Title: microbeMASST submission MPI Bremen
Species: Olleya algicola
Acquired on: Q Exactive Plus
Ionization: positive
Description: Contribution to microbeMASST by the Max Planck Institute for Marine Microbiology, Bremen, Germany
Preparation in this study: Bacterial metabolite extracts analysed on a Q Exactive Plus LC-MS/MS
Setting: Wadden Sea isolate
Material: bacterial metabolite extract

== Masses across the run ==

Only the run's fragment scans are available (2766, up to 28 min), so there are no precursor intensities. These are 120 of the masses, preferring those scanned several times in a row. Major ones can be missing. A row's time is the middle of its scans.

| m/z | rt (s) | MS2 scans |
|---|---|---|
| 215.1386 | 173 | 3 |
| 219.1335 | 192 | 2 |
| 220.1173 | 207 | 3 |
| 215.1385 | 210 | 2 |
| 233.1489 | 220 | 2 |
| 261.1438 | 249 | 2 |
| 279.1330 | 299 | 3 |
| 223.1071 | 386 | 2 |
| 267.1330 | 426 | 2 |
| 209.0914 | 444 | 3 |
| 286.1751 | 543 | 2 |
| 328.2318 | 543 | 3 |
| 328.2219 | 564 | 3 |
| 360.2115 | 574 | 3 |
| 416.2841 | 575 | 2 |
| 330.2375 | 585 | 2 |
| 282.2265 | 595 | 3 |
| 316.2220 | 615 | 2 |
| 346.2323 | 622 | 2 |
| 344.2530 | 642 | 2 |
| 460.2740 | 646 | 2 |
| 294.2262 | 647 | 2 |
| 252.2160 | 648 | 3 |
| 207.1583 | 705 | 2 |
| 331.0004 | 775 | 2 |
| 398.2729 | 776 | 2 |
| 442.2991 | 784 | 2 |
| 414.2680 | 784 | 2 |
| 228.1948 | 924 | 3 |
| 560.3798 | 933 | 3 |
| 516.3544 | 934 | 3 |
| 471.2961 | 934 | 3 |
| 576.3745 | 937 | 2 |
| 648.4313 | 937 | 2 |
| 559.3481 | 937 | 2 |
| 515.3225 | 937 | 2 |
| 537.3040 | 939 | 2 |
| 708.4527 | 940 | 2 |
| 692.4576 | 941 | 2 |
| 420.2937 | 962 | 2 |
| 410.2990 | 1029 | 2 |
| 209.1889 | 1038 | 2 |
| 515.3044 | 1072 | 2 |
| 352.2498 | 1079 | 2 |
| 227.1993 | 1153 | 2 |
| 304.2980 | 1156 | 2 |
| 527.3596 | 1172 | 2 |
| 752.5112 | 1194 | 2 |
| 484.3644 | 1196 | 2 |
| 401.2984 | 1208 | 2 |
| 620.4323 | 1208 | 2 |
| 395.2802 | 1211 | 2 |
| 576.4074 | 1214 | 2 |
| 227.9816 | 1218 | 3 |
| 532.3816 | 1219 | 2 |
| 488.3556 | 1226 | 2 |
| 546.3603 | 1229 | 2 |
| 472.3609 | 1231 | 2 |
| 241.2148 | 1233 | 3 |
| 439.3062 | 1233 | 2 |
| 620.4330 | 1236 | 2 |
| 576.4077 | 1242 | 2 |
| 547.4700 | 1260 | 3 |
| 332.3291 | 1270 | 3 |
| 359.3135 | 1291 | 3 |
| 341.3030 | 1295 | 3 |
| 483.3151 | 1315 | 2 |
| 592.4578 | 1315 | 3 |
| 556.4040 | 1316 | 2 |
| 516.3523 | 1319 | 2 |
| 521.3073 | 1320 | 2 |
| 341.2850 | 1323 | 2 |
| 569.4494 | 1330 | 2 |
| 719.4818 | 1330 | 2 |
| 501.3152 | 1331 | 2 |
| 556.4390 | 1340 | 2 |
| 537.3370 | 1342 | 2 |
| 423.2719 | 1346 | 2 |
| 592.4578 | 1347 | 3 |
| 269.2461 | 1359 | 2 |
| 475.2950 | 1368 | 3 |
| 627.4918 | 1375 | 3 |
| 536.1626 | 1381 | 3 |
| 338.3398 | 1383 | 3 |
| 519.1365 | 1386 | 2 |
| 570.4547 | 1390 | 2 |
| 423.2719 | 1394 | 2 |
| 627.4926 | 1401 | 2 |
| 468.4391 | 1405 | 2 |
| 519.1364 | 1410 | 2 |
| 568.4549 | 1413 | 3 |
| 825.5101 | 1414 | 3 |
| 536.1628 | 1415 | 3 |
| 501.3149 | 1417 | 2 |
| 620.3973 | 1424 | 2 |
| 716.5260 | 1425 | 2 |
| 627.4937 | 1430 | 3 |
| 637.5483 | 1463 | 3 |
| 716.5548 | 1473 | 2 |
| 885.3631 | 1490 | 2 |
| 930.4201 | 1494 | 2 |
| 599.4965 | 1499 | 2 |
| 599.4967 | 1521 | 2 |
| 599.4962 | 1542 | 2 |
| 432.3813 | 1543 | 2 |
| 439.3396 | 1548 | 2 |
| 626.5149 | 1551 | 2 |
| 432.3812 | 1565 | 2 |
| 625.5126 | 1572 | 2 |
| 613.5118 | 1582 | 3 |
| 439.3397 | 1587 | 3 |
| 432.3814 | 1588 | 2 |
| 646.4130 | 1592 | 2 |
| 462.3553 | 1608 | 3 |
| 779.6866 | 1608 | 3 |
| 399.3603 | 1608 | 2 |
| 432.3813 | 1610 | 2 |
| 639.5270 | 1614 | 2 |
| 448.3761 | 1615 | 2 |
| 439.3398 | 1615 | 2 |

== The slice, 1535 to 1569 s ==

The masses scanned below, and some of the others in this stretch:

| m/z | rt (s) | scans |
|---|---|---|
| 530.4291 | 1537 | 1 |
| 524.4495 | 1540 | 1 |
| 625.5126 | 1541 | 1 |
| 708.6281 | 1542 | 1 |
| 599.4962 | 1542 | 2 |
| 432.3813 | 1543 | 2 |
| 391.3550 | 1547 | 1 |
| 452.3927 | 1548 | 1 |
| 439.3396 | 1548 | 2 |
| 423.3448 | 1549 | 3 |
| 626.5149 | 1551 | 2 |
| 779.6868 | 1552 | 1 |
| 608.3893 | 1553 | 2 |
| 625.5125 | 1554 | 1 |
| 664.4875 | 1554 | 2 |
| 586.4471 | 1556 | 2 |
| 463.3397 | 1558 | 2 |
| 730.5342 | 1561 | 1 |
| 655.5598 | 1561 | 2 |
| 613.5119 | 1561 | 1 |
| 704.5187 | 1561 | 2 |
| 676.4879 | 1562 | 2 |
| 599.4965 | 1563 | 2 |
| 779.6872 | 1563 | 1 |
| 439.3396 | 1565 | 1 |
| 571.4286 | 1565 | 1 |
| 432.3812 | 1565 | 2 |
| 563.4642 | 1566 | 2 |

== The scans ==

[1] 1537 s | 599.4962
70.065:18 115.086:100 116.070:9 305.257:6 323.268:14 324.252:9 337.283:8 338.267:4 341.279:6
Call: Likely formula C34H66N2O6 ([M+H]+, ion C34H67N2O6+). Class: Carboxylic acids and derivatives.
Peak formulas, by exact mass:
70.065: C4H8N+
115.086: C5H11N2O+
116.070: C5H10NO2+
305.257: C19H33N2O+
323.268: C19H35N2O2+
324.252: C19H34NO3+
337.283: C20H37N2O2+
338.267: C20H36NO3+
341.279: C19H37N2O3+

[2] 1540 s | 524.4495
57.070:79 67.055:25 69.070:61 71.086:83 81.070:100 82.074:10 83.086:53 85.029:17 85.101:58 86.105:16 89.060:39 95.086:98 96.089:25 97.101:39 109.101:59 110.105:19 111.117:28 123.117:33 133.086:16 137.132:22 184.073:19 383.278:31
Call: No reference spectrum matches. No confident formula. Fragments with one fitting formula: 137.132 C10H17+, 123.117 C9H15+, 111.117 C8H15+, 109.101 C8H13+, 97.101 C7H13+, 95.086 C7H11+, 89.060 C4H9O2+, 85.101 C6H13+, 85.029 C4H5O2+, 83.086 C6H11+, 81.070 C6H9+, 71.086 C5H11+, 69.070 C5H9+, 67.055 C5H7+, 57.070 C4H9+.

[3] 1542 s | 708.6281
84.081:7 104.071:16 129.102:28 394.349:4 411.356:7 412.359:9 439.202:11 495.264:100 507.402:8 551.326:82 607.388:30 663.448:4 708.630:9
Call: Tentative composition C43H83N2O5+. The selected precursor is its M+1 isotope peak.

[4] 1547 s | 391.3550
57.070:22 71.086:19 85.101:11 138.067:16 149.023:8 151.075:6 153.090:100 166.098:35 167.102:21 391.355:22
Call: Likely formula C26H46O2 ([M+H]+, ion C26H47O2+).
Chance of each structure for C26H46O2 [M+H]+:
CCCCCCCCCCCCCCCCCc1cc(OC)c(C)c(OC)c1 (in silico), p=0.09
1,4-dimethoxy-2,3-di(nonyl)benzene, CCCCCCCCCc1c(OC)ccc(OC)c1CCCCCCCCC, p=0.03
something else, p=0.88
Peak formulas, by exact mass:
57.070: C4H9+
71.086: C5H11+
85.101: C6H13+
138.067: C8H10O2+•
151.075: C9H11O2+
153.090: C9H13O2+
166.098: C10H14O2+•
391.355: precursor

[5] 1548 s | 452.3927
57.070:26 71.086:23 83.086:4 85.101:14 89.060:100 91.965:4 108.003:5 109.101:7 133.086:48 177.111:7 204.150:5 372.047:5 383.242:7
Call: Tentatively CCCCCCCCCCCCCCOCCOCCOCCOCCOCCO or a related isomer (C24H50O6, [M+NH4]+). Class: Organooxygen compounds.
Chance of each structure for C24H50O6 [M+NH4]+:
CCCCCCCCCCCCCCOCCOCCOCCOCCOCCO, p=0.37
something else, p=0.63
Peak formulas, by exact mass:
57.070: C4H9+
71.086: C5H11+
83.086: C6H11+
85.101: C6H13+
109.101: C8H13+

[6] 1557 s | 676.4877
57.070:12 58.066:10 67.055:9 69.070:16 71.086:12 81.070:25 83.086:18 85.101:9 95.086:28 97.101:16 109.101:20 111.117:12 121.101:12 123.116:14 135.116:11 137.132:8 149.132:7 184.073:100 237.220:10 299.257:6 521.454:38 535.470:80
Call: Ion formula C36H71NO8P+; adduct and structure open.
Peak formulas, by exact mass:
57.070: C4H9+
58.066: C3H8N+
67.055: C5H7+
69.070: C5H9+
71.086: C5H11+
81.070: C6H9+
83.086: C6H11+
85.101: C6H13+
95.086: C7H11+
97.101: C7H13+
109.101: C8H13+
111.117: C8H15+
121.101: C9H13+
123.116: C9H15+
135.116: C10H15+
137.132: C10H17+
149.132: C11H17+
184.073: C5H15NO4P+
237.220: C16H29O+
299.257: C18H35O3+
521.454: C33H61O4+
535.470: C34H63O4+

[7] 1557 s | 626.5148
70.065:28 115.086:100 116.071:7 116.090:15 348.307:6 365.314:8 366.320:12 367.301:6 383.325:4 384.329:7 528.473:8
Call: Likely formula C36H68N2O6 ([M+H]+, ion C36H69N2O6+). Class: Carboxylic acids and derivatives. The selected precursor is its M+1 isotope peak.

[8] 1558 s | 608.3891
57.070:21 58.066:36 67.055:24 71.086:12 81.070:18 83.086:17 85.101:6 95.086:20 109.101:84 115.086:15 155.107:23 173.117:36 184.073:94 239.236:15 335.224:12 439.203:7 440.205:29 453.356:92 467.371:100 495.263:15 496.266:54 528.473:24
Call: Ion formula C30H59NO9P+; adduct and structure open. Class: Glycerophospholipids.
Peak formulas, by exact mass:
57.070: C4H9+
58.066: C3H8N+
67.055: C5H7+
71.086: C5H11+
81.070: C6H9+
83.086: C6H11+
85.101: C6H13+
95.086: C7H11+
109.101: C8H13+
155.107: C9H15O2+
173.117: C9H17O3+
184.073: C5H15NO4P+
239.236: C16H31O+
440.205: C18H35NO9P+
453.356: C27H49O5+
467.371: C28H51O5+
496.266: C22H43NO9P+

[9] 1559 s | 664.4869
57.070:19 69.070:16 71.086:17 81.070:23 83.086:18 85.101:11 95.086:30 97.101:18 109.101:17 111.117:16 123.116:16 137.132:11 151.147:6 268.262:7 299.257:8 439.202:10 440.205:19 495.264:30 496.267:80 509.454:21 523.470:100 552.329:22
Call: PE 30:0, C35H70NO8P, [M+H]+; phosphatidylethanolamine by its class-specific fragments.
Peak formulas, by exact mass:
57.070: C4H9+
69.070: C5H9+
71.086: C5H11+
81.070: C6H9+
83.086: C6H11+
85.101: C6H13+
95.086: C7H11+
97.101: C7H13+
109.101: C8H13+
111.117: C8H15+
123.116: C9H15+
137.132: C10H17+
151.147: C11H19+
268.262: C17H34NO+
299.257: C18H35O3+
509.454: C32H61O4+
523.470: C33H63O4+

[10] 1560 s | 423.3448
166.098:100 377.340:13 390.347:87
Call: Tentative composition C26H47O4+.
Peak formulas, by exact mass:
166.098: C10H14O2+•
377.340: C25H45O2+ (CH2O2 lost)

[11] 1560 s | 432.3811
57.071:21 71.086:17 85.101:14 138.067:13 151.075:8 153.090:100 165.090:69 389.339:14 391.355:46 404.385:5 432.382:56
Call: Tentative composition C28H50NO2+.
Peak formulas, by exact mass:
57.071: C4H9+
71.086: C5H11+
85.101: C6H13+
138.067: C8H10O2+•
151.075: C9H11O2+
153.090: C9H13O2+
165.090: C10H13O2+
389.339: C26H45O2+ (C2H5N lost)
391.355: C26H47O2+ (C2H3N lost)
432.382: precursor

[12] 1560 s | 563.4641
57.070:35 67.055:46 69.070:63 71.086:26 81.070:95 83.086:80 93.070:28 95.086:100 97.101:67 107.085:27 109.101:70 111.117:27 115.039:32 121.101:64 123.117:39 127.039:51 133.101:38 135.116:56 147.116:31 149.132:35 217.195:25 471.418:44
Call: Tentative composition C35H63O5+.
Peak formulas, by exact mass:
57.070: C4H9+
67.055: C5H7+
69.070: C5H9+
71.086: C5H11+
81.070: C6H9+
83.086: C6H11+
93.070: C7H9+
95.086: C7H11+
97.101: C7H13+
107.085: C8H11+
109.101: C8H13+
111.117: C8H15+
115.039: C5H7O3+
121.101: C9H13+
123.117: C9H15+
127.039: C6H7O3+
133.101: C10H13+
135.116: C10H15+
147.116: C11H15+
149.132: C11H17+
217.195: C16H25+
471.418: C32H55O2+ (C3H8O3 lost)

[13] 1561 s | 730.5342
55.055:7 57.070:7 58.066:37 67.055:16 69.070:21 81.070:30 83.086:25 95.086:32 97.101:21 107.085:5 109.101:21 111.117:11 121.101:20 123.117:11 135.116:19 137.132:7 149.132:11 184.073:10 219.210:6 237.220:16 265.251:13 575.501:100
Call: Likely formula C40H76NO8P ([M+H]+, ion C40H77NO8P+). Class: Glycerophospholipids.
Chance of each structure for C40H76NO8P [M+H]+:
PE-NMe(18:1(11Z)/16:1(9Z)), CCCCCCC=CCCCCCCCCCC(=O)OCC(COP(=O)(O)OCCNC)OC(=O)CCCCCCCC=CCCCCCC, p=0.17
PE-NMe(16:1(9Z)/18:1(9Z)), CCCCCCC=CCCCCCCCC(=O)OCC(COP(=O)(O)OCCNC)OC(=O)CCCCCCCC=CCCCCCCCC, p=0.15
something else, p=0.68
Peak formulas, by exact mass:
55.055: C4H7+
57.070: C4H9+
58.066: C3H8N+
67.055: C5H7+
69.070: C5H9+
81.070: C6H9+
83.086: C6H11+
95.086: C7H11+
97.101: C7H13+
107.085: C8H11+
109.101: C8H13+
111.117: C8H15+
121.101: C9H13+
123.117: C9H15+
135.116: C10H15+
137.132: C10H17+
149.132: C11H17+
184.073: C5H15NO4P+
219.210: C16H27+
237.220: C16H29O+
265.251: C18H33O+
575.501: C37H67O4+

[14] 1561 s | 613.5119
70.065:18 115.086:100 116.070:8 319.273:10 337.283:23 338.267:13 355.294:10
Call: Likely formula C35H68N2O6 ([M+H]+, ion C35H69N2O6+). Class: Carboxylic acids and derivatives.
Chance of each structure for C35H68N2O6 [M+H]+:
CC(C)CCCCCCCCCC(O)CC(=O)OC(CCCCCCCCCC(C)C)CC(=O)NC(CCCN)C(=O)O (in silico), p=0.13
something else, p=0.87
Peak formulas, by exact mass:
70.065: C4H8N+
115.086: C5H11N2O+
116.070: C5H10NO2+
319.273: C20H35N2O+
337.283: C20H37N2O2+
338.267: C20H36NO3+
355.294: C20H39N2O3+

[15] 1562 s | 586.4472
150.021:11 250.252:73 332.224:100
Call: Ion formula C33H64NO5S+; adduct and structure open.
Chance of each structure:
CC(C)CCCCCCCCCC=CC(O)C(CS(=O)(=O)O)NC(=O)C(O)CCCCCCCCCCCC(C)C as [M+H-H2O]+ (in silico), p=0.17
CCCCCCC=CCCCCCCCC(=O)NC(CS(=O)(=O)O)C(O)C=CCCCCCCCCCCCC as [M+H]+, p=0.06
something else, p=0.77
Peak formulas, by exact mass:
150.021: C4H8NO3S+
250.252: C17H32N+
332.224: C17H34NO3S+

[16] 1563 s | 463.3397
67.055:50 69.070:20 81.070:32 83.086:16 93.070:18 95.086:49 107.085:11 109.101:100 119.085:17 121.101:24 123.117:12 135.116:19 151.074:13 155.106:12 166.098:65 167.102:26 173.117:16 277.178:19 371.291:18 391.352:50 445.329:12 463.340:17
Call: Ion formula C28H47O5+; adduct and structure open.
Peak formulas, by exact mass:
67.055: C5H7+
69.070: C5H9+
81.070: C6H9+
83.086: C6H11+
93.070: C7H9+
95.086: C7H11+
107.085: C8H11+
109.101: C8H13+
119.085: C9H11+
121.101: C9H13+
123.117: C9H15+
135.116: C10H15+
151.074: C9H11O2+
155.106: C9H15O2+
166.098: C10H14O2+•
173.117: C9H17O3+
277.178: C17H25O3+
445.329: C28H45O4+ (H2O lost)
463.340: precursor

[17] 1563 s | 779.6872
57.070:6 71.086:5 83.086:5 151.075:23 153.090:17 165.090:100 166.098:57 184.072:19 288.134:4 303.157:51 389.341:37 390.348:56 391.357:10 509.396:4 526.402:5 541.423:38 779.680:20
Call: Possibly a dimer of the ion at 390.348. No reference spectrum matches. No confident formula. Fragments with one fitting formula: 71.086 C5H11+, 57.070 C4H9+.

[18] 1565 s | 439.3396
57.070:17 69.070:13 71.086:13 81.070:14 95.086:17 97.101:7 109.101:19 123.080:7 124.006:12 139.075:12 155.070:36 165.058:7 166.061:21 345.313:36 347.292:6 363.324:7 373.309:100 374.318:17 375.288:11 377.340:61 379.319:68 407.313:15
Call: Likely formula C26H46O5 ([M+H]+, ion C26H47O5+).
Peak formulas, by exact mass:
57.070: C4H9+
69.070: C5H9+
71.086: C5H11+
81.070: C6H9+
95.086: C7H11+
97.101: C7H13+
109.101: C8H13+
123.080: C8H11O+
139.075: C8H11O2+
155.070: C8H11O3+
363.324: C24H43O2+ (C2H4O3 lost)
373.309: C25H41O2+
374.318: C25H42O2+•
375.288: C24H39O3+
377.340: C25H45O2+ (CH2O3 lost)
379.319: C24H43O3+ (C2H4O2 lost)
407.313: C25H43O4+ (CH4O lost)

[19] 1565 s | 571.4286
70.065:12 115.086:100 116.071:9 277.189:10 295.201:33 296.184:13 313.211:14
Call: Likely formula C31H58N2O7 ([M+H]+, ion C31H59N2O7+). Class: Carboxylic acids and derivatives. This scan alone may not settle the call.
Peak formulas, by exact mass:
70.065: C4H8N+
115.086: C5H11N2O+
116.071: C5H10NO2+
295.201: C16H27N2O3+
296.184: C16H26NO4+
313.211: C16H29N2O4+

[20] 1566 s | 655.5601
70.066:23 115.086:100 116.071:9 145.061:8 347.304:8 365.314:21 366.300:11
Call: Likely formula C38H74N2O6 ([M+H]+, ion C38H75N2O6+).
Chance of each structure for C38H74N2O6 [M+H]+:
CC(C)CCCCCCCCCCCC(CC(=O)NC(CCCN)C(=O)O)OC(=O)CC(O)CCCCCCCCCCC(C)C (in silico), p=0.09
CC(C)CCCCCCCCCCCC(O)CC(=O)NC(CCCN)C(=O)OC(CCCCCCCCCCC(C)C)CC(=O)O (in silico), p=0.07
something else, p=0.84
Peak formulas, by exact mass:
70.066: C4H8N+
115.086: C5H11N2O+
116.071: C5H10NO2+
145.061: C5H9N2O3+
347.304: C22H39N2O+
365.314: C22H41N2O2+
366.300: C22H40NO3+

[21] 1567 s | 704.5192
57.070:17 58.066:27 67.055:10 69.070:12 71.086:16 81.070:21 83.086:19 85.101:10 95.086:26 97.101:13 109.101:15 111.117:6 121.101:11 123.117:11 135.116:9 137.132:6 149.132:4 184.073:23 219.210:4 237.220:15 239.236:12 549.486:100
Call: Likely formula C38H74NO8P ([M+H]+, ion C38H75NO8P+). Class: Glycerophospholipids.
Chance of each structure for C38H74NO8P [M+H]+:
CCCCCCC=CCCCCCCCC(=O)OC(COC(=O)CCCCCCCCCCCCCCC)COP(=O)(O)OCCNC, p=0.45
CCCCC=CCCCCCCCC(=O)OC(COC(=O)CCCCCCCCCCCCCCCCC)COP(=O)(O)OCCNC, p=0.03
something else, p=0.52
Peak formulas, by exact mass:
57.070: C4H9+
58.066: C3H8N+
67.055: C5H7+
69.070: C5H9+
71.086: C5H11+
81.070: C6H9+
83.086: C6H11+
85.101: C6H13+
95.086: C7H11+
97.101: C7H13+
109.101: C8H13+
111.117: C8H15+
121.101: C9H13+
123.117: C9H15+
135.116: C10H15+
137.132: C10H17+
149.132: C11H17+
184.073: C5H15NO4P+
219.210: C16H27+
237.220: C16H29O+
239.236: C16H31O+
549.486: C35H65O4+

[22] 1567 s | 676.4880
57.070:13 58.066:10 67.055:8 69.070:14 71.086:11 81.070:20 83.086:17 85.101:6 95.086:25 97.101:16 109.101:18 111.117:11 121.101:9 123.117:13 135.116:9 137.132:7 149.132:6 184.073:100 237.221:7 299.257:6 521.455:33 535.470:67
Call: Ion formula C36H71NO8P+; adduct and structure open. Class: Glycerophospholipids.
Peak formulas, by exact mass:
57.070: C4H9+
58.066: C3H8N+
67.055: C5H7+
69.070: C5H9+
71.086: C5H11+
81.070: C6H9+
83.086: C6H11+
85.101: C6H13+
95.086: C7H11+
97.101: C7H13+
109.101: C8H13+
111.117: C8H15+
121.101: C9H13+
123.117: C9H15+
135.116: C10H15+
137.132: C10H17+
149.132: C11H17+
184.073: C5H15NO4P+
237.221: C16H29O+
299.257: C18H35O3+
521.455: C33H61O4+
535.470: C34H63O4+

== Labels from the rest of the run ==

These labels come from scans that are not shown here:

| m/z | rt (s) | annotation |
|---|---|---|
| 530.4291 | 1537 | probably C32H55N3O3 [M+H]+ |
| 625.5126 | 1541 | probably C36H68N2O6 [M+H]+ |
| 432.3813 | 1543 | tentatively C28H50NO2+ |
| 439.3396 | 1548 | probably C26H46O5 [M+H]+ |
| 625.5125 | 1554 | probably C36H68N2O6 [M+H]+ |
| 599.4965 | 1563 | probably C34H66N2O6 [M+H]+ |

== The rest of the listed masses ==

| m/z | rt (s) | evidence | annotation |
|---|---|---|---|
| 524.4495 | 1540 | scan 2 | unassigned |
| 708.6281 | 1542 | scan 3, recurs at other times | perhaps an isotope peak of C43H83N2O5+ (perhaps background, or a peak's tail) |
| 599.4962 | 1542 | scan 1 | probably C34H66N2O6 [M+H]+ |
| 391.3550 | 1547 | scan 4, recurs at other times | probably C26H46O2 [M+H]+ (perhaps background, or a peak's tail) |
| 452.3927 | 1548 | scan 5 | tentatively CCCCCCCCCCCCCCOCCOCCOCCOCCOCCO or an isomer, C24H50O6 [M+NH4]+, usually a lab contaminant |
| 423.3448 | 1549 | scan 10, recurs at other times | tentatively C26H47O4+ (perhaps background, or a peak's tail) |
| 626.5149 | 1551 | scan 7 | perhaps an isotope peak of C36H69N2O6+ |
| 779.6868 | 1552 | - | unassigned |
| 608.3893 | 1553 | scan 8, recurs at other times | C30H59NO9P+ (perhaps background, or a peak's tail) |
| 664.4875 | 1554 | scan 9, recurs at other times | PE 30:0, C35H70NO8P [M+H]+ (perhaps background, or a peak's tail) |
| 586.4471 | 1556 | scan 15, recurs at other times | C33H64NO5S+ (perhaps background, or a peak's tail) |
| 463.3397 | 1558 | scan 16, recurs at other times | C28H47O5+ (perhaps background, or a peak's tail) |
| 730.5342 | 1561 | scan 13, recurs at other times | probably C40H76NO8P [M+H]+ (perhaps background, or a peak's tail) |
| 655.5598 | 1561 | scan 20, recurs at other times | probably C38H74N2O6 [M+H]+ (perhaps background, or a peak's tail) |
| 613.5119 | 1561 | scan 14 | probably C35H68N2O6 [M+H]+ |
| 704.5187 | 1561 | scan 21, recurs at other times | probably C38H74NO8P [M+H]+ (perhaps background, or a peak's tail) |
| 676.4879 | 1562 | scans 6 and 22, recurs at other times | C36H71NO8P+ (perhaps background, or a peak's tail) |
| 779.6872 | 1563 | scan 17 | unassigned |
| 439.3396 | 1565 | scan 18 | probably C26H46O5 [M+H]+ |
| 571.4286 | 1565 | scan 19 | probably C31H58N2O7 [M+H]+ |
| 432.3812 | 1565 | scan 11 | tentatively C28H50NO2+ |
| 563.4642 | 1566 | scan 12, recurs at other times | tentatively C35H63O5+ (perhaps background, or a peak's tail) |